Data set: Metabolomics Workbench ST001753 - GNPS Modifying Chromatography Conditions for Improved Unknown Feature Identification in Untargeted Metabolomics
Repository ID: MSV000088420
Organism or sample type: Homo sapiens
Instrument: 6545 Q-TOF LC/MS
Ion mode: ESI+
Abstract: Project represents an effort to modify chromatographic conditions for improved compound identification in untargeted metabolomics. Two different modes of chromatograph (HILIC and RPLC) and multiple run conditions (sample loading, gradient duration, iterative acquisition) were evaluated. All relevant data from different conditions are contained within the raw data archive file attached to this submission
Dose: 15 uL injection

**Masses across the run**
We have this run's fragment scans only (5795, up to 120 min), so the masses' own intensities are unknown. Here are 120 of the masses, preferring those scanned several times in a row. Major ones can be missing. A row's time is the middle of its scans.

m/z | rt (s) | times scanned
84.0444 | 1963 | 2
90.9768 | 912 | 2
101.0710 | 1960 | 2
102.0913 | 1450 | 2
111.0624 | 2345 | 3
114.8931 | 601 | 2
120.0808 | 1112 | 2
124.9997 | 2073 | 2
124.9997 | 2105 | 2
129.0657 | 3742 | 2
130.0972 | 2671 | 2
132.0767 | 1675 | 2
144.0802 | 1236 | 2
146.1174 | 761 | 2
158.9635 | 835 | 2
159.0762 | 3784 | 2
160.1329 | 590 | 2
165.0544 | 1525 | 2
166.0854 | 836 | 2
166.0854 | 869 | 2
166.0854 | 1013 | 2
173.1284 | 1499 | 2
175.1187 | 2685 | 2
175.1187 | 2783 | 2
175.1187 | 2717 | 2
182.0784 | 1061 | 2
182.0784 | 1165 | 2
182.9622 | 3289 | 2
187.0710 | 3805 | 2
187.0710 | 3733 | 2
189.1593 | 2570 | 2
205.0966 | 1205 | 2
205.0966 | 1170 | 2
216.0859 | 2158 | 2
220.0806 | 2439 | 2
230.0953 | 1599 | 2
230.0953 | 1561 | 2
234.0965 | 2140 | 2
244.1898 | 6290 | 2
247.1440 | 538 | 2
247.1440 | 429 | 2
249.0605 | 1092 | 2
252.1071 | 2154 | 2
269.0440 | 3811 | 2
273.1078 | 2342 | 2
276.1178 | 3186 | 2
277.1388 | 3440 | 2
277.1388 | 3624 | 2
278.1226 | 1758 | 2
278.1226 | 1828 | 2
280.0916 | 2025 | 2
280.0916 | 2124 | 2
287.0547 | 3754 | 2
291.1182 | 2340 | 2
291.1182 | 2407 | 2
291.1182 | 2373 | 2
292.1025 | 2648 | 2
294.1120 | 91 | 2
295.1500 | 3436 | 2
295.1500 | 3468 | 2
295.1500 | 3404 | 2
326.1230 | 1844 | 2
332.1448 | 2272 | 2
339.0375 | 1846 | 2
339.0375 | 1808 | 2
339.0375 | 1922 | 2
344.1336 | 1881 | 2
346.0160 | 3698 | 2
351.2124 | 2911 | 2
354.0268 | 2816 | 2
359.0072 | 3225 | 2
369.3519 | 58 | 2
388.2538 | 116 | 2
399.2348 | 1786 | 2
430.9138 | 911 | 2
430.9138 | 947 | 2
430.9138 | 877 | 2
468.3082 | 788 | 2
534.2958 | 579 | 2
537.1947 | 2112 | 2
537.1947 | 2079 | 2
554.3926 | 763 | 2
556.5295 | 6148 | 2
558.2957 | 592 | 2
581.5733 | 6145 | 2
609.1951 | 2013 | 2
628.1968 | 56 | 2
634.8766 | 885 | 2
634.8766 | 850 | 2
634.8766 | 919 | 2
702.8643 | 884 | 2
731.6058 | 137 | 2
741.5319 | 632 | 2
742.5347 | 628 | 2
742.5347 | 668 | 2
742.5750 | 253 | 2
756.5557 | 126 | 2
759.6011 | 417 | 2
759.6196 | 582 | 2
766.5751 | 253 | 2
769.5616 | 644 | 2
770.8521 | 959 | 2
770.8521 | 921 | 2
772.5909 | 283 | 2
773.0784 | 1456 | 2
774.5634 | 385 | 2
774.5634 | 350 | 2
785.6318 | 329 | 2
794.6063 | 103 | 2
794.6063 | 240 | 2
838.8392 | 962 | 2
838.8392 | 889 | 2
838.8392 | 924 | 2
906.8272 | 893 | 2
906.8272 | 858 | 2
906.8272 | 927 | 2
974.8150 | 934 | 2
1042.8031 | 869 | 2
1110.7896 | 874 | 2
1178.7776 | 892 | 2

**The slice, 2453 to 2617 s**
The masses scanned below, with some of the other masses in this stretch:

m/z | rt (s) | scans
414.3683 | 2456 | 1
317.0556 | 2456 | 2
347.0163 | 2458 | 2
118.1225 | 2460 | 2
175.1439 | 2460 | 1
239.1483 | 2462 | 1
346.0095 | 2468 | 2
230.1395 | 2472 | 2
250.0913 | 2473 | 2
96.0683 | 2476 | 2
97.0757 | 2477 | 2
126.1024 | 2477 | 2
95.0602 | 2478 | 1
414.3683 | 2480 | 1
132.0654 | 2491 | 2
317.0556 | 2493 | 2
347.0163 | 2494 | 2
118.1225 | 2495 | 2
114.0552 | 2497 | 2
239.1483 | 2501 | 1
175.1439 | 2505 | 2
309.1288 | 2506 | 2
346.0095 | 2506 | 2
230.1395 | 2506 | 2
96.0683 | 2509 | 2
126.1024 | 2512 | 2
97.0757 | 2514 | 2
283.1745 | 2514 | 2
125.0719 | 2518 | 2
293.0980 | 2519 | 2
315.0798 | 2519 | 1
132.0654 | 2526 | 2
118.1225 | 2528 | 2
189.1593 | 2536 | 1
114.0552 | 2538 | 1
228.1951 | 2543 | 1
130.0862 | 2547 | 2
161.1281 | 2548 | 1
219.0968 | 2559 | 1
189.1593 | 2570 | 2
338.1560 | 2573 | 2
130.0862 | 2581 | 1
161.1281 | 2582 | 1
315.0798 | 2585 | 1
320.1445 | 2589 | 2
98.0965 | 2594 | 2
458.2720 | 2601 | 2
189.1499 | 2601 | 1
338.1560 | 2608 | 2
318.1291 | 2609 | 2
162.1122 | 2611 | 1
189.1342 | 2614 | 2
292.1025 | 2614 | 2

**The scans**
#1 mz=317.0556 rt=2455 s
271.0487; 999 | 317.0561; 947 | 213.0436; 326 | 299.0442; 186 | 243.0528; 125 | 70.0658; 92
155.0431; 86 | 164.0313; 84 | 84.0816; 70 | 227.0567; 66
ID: Losses from the precursor: H2O to 299.0442. By mass alone: 84.0816 C5H10N+, 70.0658 C4H8N+. Tentative formulas, best first: C10H13N4O6S+, score 0.08.

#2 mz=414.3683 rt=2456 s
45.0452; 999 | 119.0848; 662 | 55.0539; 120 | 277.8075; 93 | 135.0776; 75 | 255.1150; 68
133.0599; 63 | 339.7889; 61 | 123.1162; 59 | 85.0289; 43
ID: By mass alone: 123.1162 C9H15+, 119.0848 C9H11+, 55.0539 C4H7+. Tentative formulas, best first: C23H48N3O3+, score 0.28.

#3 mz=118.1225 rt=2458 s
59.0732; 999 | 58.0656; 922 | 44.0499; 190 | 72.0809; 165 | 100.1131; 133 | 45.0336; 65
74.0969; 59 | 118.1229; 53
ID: Losses from the precursor: H2O to 100.1131, C2H6O to 72.0809. Likely N,N-Diethylethanolamine, CCN(CC)CCO (C6H15NO, [M+H]+). Likely class: Organonitrogen compounds.
Possible structures for C6H15NO [M+H]+ (probability): N,N-Diethylethanolamine, CCN(CC)CCO, p=80% | something else, p=20%

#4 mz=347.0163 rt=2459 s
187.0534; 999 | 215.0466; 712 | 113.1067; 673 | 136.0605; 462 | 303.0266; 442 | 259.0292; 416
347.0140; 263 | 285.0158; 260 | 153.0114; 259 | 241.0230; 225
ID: Losses from the precursor: CO2 to 303.0266. By mass alone: 113.1067 C6H13N2+.

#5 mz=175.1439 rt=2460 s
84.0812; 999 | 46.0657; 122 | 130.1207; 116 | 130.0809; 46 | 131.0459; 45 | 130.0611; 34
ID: Losses from the precursor: C3H9NO2 to 84.0812. Likely N6,N6-Dimethyllysine, CN(C)CCCCC(N)C(=O)O (C8H18N2O2, [M+H]+). Likely class: Carboxylic acids and derivatives.
Possible structures for C8H18N2O2 [M+H]+ (probability): N6,N6-Dimethyllysine, CN(C)CCCCC(N)C(=O)O, p=73% | something else, p=27%

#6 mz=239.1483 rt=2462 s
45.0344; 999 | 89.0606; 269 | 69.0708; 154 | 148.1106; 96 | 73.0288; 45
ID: Likely pentaethylene glycol, OCCOCCOCCOCCOCCO (C10H22O6, [M+H]+).
Possible structures for C10H22O6 [M+H]+ (probability): pentaethylene glycol, OCCOCCOCCOCCOCCO, p=76% | something else, p=24%

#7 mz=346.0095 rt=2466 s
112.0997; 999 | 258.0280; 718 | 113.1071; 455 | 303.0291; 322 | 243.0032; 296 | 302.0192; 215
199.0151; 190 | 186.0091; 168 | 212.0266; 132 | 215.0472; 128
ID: Losses from the precursor: CO2 to 302.0192. By mass alone: 113.1071 C6H13N2+.

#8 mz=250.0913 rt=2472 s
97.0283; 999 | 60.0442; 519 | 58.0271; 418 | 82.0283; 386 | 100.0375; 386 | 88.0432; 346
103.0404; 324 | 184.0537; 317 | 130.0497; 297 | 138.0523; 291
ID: Best ion formula, uncertain: C9H16NO7+.

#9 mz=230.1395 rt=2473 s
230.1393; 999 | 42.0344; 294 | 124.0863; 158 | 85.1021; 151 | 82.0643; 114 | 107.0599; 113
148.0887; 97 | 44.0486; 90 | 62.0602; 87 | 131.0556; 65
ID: Best ion formula, uncertain: C12H16N5+.

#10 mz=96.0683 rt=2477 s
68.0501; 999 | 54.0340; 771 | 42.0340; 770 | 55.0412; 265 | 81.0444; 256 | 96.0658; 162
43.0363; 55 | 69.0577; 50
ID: By mass alone: 81.0444 C4H5N2+, 68.0501 C4H6N+, 54.0340 C3H4N+, 42.0340 C2H4N+.

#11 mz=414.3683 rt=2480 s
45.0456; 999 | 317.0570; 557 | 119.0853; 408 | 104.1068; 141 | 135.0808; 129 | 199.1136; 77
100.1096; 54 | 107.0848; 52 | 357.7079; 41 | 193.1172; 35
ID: By mass alone: 135.0808 C9H11O+, 119.0853 C9H11+, 107.0848 C8H11+, 104.1068 C5H14NO+.

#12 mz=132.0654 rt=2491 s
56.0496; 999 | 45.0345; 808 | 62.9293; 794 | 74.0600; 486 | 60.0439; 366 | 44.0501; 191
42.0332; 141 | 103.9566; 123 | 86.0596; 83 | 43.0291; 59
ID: C5H10NO3+; most likely C5H9NO3 as [M+H]+. No structure assigned.

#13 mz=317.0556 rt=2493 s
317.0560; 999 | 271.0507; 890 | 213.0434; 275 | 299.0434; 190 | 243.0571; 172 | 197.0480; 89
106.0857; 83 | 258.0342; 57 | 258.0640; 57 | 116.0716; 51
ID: Losses from the precursor: CH2O2 to 271.0507. By mass alone: 116.0716 C5H10NO2+, 106.0857 C4H12NO2+. Tentative formulas, best first: C10H13N4O6S+, score 0.14.

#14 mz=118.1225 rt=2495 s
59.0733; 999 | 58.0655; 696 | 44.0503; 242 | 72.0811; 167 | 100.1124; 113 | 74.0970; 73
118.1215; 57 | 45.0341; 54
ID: Losses from the precursor: H2O to 100.1124, C2H6O to 72.0811. Likely N,N-Diethylethanolamine, CCN(CC)CCO (C6H15NO, [M+H]+).
Possible structures for C6H15NO [M+H]+ (probability): N,N-Diethylethanolamine, CCN(CC)CCO, p=80% | something else, p=20%

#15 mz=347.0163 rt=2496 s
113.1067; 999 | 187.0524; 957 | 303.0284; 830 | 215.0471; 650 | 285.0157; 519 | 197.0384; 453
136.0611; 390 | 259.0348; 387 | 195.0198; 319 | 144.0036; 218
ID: Losses from the precursor: CO2 to 303.0284. By mass alone: 113.1067 C6H13N2+.

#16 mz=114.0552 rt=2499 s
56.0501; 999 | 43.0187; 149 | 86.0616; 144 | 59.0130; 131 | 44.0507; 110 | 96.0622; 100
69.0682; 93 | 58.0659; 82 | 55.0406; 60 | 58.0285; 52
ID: C5H8NO2+; most likely C5H7NO2 as [M+H]+. No structure assigned.
Possible structures for C5H7NO2 [M+H]+ (probability): N-Methylsuccinimide, CN1C(=O)CCC1=O, p=17% | 2-ethylidene-1,3-oxazolidin-4-one, CC=C1NC(=O)CO1, p=3% | something else, p=80%

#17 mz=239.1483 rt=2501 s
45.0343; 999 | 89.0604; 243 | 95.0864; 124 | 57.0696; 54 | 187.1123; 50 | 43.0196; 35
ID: Likely pentaethylene glycol, OCCOCCOCCOCCOCCO (C10H22O6, [M+H]+).
Possible structures for C10H22O6 [M+H]+ (probability): pentaethylene glycol, OCCOCCOCCOCCOCCO, p=76% | something else, p=24%

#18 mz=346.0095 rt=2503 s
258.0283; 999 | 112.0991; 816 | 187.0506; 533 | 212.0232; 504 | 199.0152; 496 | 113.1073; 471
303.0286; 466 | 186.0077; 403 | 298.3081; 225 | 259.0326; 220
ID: By mass alone: 113.1073 C6H13N2+.

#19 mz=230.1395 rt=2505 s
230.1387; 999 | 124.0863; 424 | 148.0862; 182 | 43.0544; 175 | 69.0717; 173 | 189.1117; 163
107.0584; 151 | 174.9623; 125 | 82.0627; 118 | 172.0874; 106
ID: Composition C12H16N5+; not identified further. This scan alone may not settle the call.

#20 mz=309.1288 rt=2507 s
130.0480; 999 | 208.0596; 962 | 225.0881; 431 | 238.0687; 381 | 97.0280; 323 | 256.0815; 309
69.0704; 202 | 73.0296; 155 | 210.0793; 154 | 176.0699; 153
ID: C11H21N2O8+; most likely C11H20N2O8 as [M+H]+. No structure assigned.
Possible structures for C11H20N2O8 [M+H]+ (probability): NC(=O)CCC(NCC(=O)C(O)C(O)C(O)CO)C(=O)O, p=45% | NC(=O)CCC(NC(C=O)C(O)C(O)C(O)CO)C(=O)O (in silico), p=3% | something else, p=52%

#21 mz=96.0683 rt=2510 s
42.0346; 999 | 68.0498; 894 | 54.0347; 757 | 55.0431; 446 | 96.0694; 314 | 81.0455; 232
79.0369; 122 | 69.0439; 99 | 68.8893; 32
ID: By mass alone: 81.0455 C4H5N2+, 69.0439 C3H5N2+, 68.0498 C4H6N+, 54.0347 C3H4N+, 42.0346 C2H4N+.

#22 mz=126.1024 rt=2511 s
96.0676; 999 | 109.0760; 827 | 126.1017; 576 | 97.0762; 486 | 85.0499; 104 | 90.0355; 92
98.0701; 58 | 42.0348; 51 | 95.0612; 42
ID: Losses from the precursor: NH3 to 109.0760. [M+H]+ of C6H11N3; best candidate, uncertain: 3-methylhistamine, Cn1cncc1CCN.
Possible structures for C6H11N3 [M+H]+ (probability): 3-methylhistamine, Cn1cncc1CCN, p=56% | 1-Methylhistamine, Cn1cnc(CCN)c1, p=5% | something else, p=39%

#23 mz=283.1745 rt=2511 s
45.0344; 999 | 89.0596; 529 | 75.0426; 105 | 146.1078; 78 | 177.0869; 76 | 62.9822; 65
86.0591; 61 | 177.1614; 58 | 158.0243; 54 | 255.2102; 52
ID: Likely Hexaethylene glycol, OCCOCCOCCOCCOCCOCCO (C12H26O7, [M+H]+). This scan alone may not settle the call.
Possible structures for C12H26O7 [M+H]+ (probability): Hexaethylene glycol, OCCOCCOCCOCCOCCOCCO, p=81% | something else, p=19%

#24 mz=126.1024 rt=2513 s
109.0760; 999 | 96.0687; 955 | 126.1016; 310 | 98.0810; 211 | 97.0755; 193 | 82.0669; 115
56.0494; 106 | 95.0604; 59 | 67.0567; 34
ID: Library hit: 3-methylhistamine; C6H11N3; [M+H]+; c1ncn(C)c1CCN.

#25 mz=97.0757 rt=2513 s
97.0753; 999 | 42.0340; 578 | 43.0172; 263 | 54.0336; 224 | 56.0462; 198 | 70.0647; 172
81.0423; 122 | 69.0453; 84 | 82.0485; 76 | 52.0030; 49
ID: Composition C5H9N2+; not identified further.

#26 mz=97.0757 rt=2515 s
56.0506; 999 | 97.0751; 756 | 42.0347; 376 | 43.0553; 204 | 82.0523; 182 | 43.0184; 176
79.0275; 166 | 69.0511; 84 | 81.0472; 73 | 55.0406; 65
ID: Composition C5H9N2+; not identified further. This scan alone may not settle the call.

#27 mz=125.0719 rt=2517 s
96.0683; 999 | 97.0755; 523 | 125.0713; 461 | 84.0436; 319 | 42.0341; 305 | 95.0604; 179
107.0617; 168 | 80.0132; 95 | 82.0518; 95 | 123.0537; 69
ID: Composition C6H9N2O+; not identified further.

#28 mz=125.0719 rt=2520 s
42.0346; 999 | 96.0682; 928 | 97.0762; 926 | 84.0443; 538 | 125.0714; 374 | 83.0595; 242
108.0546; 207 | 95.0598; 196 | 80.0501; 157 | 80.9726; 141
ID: Composition C6H9N2O+; not identified further.

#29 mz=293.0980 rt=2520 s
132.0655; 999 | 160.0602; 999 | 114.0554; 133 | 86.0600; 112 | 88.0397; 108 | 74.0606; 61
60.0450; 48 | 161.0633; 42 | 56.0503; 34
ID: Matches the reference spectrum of EDTA. Formula C10H16N2O8, ion [M+H]+, structure O=C(O)CN(CCN(CC(=O)O)CC(=O)O)CC(=O)O.

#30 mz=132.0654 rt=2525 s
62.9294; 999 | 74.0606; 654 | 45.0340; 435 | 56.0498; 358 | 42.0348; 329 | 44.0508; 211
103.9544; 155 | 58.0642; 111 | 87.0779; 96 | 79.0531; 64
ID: Losses from the precursor: C2H2O3 to 58.0642. C5H10NO3+; most likely C5H9NO3 as [M+H]+. No structure assigned.
Possible structures for C5H9NO3 [M+H]+ (probability): 3-(2-hydroxyethyl)-1,3-oxazolidin-5-one, O=C1CN(CCO)CO1, p=8% | 3-(2-hydroxyethyl)-1,3-oxazolidin-4-one, O=C1COCN1CCO, p=5% | something else, p=87%

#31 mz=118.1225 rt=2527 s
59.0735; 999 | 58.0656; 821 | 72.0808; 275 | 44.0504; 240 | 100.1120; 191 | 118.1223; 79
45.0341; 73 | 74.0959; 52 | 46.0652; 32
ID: Losses from the precursor: H2O to 100.1120, C2H6O to 72.0808. Likely N,N-Diethylethanolamine, CCN(CC)CCO (C6H15NO, [M+H]+).
Possible structures for C6H15NO [M+H]+ (probability): N,N-Diethylethanolamine, CCN(CC)CCO, p=80% | something else, p=20%

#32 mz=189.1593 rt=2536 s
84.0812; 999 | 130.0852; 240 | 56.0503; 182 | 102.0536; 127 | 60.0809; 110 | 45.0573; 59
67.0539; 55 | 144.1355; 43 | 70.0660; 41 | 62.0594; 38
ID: C9H20N2O2, seen as [M+H]+. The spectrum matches Nepsilon,nepsilon,nepsilon-trimethyllysine, C[N+](C)(C)CCCCC(N)C(=O)[O-] (MSI level 2).

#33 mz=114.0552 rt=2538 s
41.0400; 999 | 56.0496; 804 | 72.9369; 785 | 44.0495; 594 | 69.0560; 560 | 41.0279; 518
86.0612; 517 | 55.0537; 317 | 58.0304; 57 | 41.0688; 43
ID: Losses from the precursor: CO to 86.0612. Best ion formula, uncertain: C5H8NO2+. This scan alone may not settle the call.

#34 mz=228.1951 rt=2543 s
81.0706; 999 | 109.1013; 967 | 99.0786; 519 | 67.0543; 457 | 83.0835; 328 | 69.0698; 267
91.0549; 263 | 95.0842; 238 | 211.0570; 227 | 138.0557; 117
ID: Composition C13H26NO2+; not identified further.

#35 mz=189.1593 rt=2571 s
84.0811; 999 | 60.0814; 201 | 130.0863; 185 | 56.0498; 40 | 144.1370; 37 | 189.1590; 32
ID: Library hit: Nepsilon,nepsilon,nepsilon-trimethyllysine; C9H20N2O2; [M+H]+; C[N+](C)(C)CCCCC(N)C(=O)[O-].

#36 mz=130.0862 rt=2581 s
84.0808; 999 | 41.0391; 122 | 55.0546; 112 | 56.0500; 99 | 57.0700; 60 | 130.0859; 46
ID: C6H12NO2+; most likely C6H11NO2 as [M+H]+. No structure assigned.
Possible structures for C6H11NO2 [M+H]+ (probability): Pipecolic acid, O=C(O)C1CCCCN1, p=18% | cycloleucine, NC1(C(=O)O)CCCC1, p=4% | N-Methyl-L-proline, CN1CCCC1C(=O)O, p=4% | something else, p=74%

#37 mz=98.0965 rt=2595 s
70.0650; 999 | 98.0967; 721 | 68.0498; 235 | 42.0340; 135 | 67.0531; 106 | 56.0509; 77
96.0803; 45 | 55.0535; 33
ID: Composition C6H12N+; not identified further.
Possible structures (probability): 1-methylpiperidin-3-ol, CN1CCCC(O)C1 as [M+H-H2O]+, p=10% | 1-methyl-1-azoniabicyclo[3.1.0]hexane, C[N+]12CCCC1C2 as [M]+, p=5% | 1-ethyl-3,4-dihydro-2H-pyrrol-1-ium, CC[N+]1=CCCC1 as [M]+, p=3% | something else, p=82%

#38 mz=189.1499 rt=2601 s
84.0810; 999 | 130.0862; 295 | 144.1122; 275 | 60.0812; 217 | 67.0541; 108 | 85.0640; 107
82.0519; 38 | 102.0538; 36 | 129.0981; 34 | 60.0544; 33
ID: No confident match or formula.

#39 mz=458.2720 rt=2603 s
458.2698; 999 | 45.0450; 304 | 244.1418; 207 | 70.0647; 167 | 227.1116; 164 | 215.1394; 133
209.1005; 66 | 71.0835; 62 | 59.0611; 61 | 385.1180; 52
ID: C19H36N7O6+; most likely C19H35N7O6 as [M+H]+. No structure assigned. Likely class: Polypeptides.
Possible structures for C19H35N7O6 [M+H]+ (probability): CC(C)C(NC(=O)C1CCCN1C(=O)C(CCCNC(=N)N)NC(=O)C(N)CO)C(=O)O (in silico), p=16% | something else, p=84%

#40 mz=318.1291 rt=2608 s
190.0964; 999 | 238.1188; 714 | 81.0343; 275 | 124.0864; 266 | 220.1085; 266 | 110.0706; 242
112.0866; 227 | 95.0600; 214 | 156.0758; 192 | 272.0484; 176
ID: C12H20N3O7+; most likely C12H19N3O7 as [M+H]+. No structure assigned. Likely class: Carboxylic acids and derivatives.
Possible structures for C12H19N3O7 [M+H]+ (probability): <small>D</small>-Fructose-<small>L</small>-histidine, O=C(O)C(Cc1cnc[nH]1)NCC(=O)C(O)C(O)C(O)CO, p=19% | N-(1-Deoxy-1-fructosyl)histidine, O=C(O)C(Cc1c[nH]cn1)NCC1(O)OC(CO)C(O)C1O, p=12% | O=C(O)C(Cc1cnc[nH]1)NCC1(O)OCC(O)C(O)C1O, p=5% | something else, p=64%

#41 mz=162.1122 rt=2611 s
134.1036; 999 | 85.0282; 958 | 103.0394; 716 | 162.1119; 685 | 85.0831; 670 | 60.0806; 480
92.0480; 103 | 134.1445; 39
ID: Losses from the precursor: C3H9N to 103.0394. Composition C7H16NO3+; not identified further.

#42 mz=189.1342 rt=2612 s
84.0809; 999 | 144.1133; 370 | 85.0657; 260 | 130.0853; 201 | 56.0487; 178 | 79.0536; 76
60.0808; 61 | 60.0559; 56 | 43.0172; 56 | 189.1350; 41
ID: [M+H]+ of Homoarginine (C7H16N4O2); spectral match. NC(N)=NCCCCC(N)C(=O)O

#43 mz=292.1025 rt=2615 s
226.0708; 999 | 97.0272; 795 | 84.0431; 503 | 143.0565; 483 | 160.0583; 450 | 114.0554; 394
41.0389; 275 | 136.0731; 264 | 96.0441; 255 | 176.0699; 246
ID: Composition C11H18NO8+; not identified further.

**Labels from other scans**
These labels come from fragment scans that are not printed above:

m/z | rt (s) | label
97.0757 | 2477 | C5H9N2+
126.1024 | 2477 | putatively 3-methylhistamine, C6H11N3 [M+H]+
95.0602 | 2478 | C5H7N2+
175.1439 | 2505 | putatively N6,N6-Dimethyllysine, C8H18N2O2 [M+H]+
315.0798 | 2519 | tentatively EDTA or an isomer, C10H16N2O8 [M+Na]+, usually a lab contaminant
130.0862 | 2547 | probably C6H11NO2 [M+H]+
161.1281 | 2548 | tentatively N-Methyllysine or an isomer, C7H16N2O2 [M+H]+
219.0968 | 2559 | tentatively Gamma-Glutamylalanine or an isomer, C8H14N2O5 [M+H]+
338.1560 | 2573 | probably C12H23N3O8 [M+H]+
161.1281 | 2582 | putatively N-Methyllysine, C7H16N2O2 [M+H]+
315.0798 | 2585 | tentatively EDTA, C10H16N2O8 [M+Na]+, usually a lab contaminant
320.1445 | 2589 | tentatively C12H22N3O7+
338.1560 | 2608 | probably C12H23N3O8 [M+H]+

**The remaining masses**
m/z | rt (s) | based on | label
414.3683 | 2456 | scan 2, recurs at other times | unknown (perhaps background, or a peak's tail)
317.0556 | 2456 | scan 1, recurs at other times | unknown (perhaps background, or a peak's tail)
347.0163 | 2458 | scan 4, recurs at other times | unknown (perhaps background, or a peak's tail)
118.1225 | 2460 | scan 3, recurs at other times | likely N,N-Diethylethanolamine, C6H15NO [M+H]+, usually a lab contaminant (perhaps background, or a peak's tail)
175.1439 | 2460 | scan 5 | likely N6,N6-Dimethyllysine, C8H18N2O2 [M+H]+
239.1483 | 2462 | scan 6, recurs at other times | likely pentaethylene glycol, C10H22O6 [M+H]+, usually a lab contaminant (perhaps background, or a peak's tail)
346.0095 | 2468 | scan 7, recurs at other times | unknown (perhaps background, or a peak's tail)
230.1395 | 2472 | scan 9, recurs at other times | tentatively C12H16N5+ (perhaps background, or a peak's tail)
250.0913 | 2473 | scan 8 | tentatively C9H16NO7+
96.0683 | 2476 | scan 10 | unknown
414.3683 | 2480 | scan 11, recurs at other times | unknown (perhaps background, or a peak's tail)
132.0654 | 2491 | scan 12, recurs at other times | probably C5H9NO3 [M+H]+ (perhaps background, or a peak's tail)
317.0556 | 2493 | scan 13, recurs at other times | unknown (perhaps background, or a peak's tail)
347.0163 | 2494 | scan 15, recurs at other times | unknown (perhaps background, or a peak's tail)
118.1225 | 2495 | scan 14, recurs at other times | likely N,N-Diethylethanolamine, C6H15NO [M+H]+, usually a lab contaminant (perhaps background, or a peak's tail)
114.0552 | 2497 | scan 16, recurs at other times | probably C5H7NO2 [M+H]+ (perhaps background, or a peak's tail)
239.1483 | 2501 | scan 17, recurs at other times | likely pentaethylene glycol, C10H22O6 [M+H]+, usually a lab contaminant (perhaps background, or a peak's tail)
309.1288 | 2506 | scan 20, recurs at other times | probably C11H20N2O8 [M+H]+ (perhaps background, or a peak's tail)
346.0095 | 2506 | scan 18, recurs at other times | unknown (perhaps background, or a peak's tail)
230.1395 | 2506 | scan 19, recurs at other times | probably C12H16N5+ (perhaps background, or a peak's tail)
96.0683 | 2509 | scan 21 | unknown
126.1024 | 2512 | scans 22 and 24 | putatively 3-methylhistamine, C6H11N3 [M+H]+
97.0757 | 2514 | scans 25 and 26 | C5H9N2+
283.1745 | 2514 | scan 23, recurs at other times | likely Hexaethylene glycol, C12H26O7 [M+H]+, usually a lab contaminant (perhaps background, or a peak's tail)
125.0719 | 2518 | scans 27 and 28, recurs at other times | C6H9N2O+ (perhaps background, or a peak's tail)
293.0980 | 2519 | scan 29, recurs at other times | putatively EDTA, C10H16N2O8 [M+H]+, usually a lab contaminant (perhaps background, or a peak's tail)
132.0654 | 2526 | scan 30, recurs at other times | probably C5H9NO3 [M+H]+ (perhaps background, or a peak's tail)
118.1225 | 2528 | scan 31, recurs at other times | likely N,N-Diethylethanolamine, C6H15NO [M+H]+, usually a lab contaminant (perhaps background, or a peak's tail)
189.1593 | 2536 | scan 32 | putatively Nepsilon,nepsilon,nepsilon-trimethyllysine, C9H20N2O2 [M+H]+
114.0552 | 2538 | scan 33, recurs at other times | tentatively C5H8NO2+ (perhaps background, or a peak's tail)
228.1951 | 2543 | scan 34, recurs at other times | C13H26NO2+ (perhaps background, or a peak's tail)
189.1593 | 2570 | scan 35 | putatively Nepsilon,nepsilon,nepsilon-trimethyllysine, C9H20N2O2 [M+H]+
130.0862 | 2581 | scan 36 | probably C6H11NO2 [M+H]+
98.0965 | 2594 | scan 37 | C6H12N+
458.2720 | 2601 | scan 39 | probably C19H35N7O6 [M+H]+
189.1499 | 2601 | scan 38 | unknown
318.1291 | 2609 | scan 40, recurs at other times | probably C12H19N3O7 [M+H]+ (perhaps background, or a peak's tail)
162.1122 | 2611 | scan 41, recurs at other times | C7H16NO3+ (perhaps background, or a peak's tail)
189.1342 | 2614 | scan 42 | putatively Homoarginine, C7H16N4O2 [M+H]+
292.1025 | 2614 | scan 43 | C11H18NO8+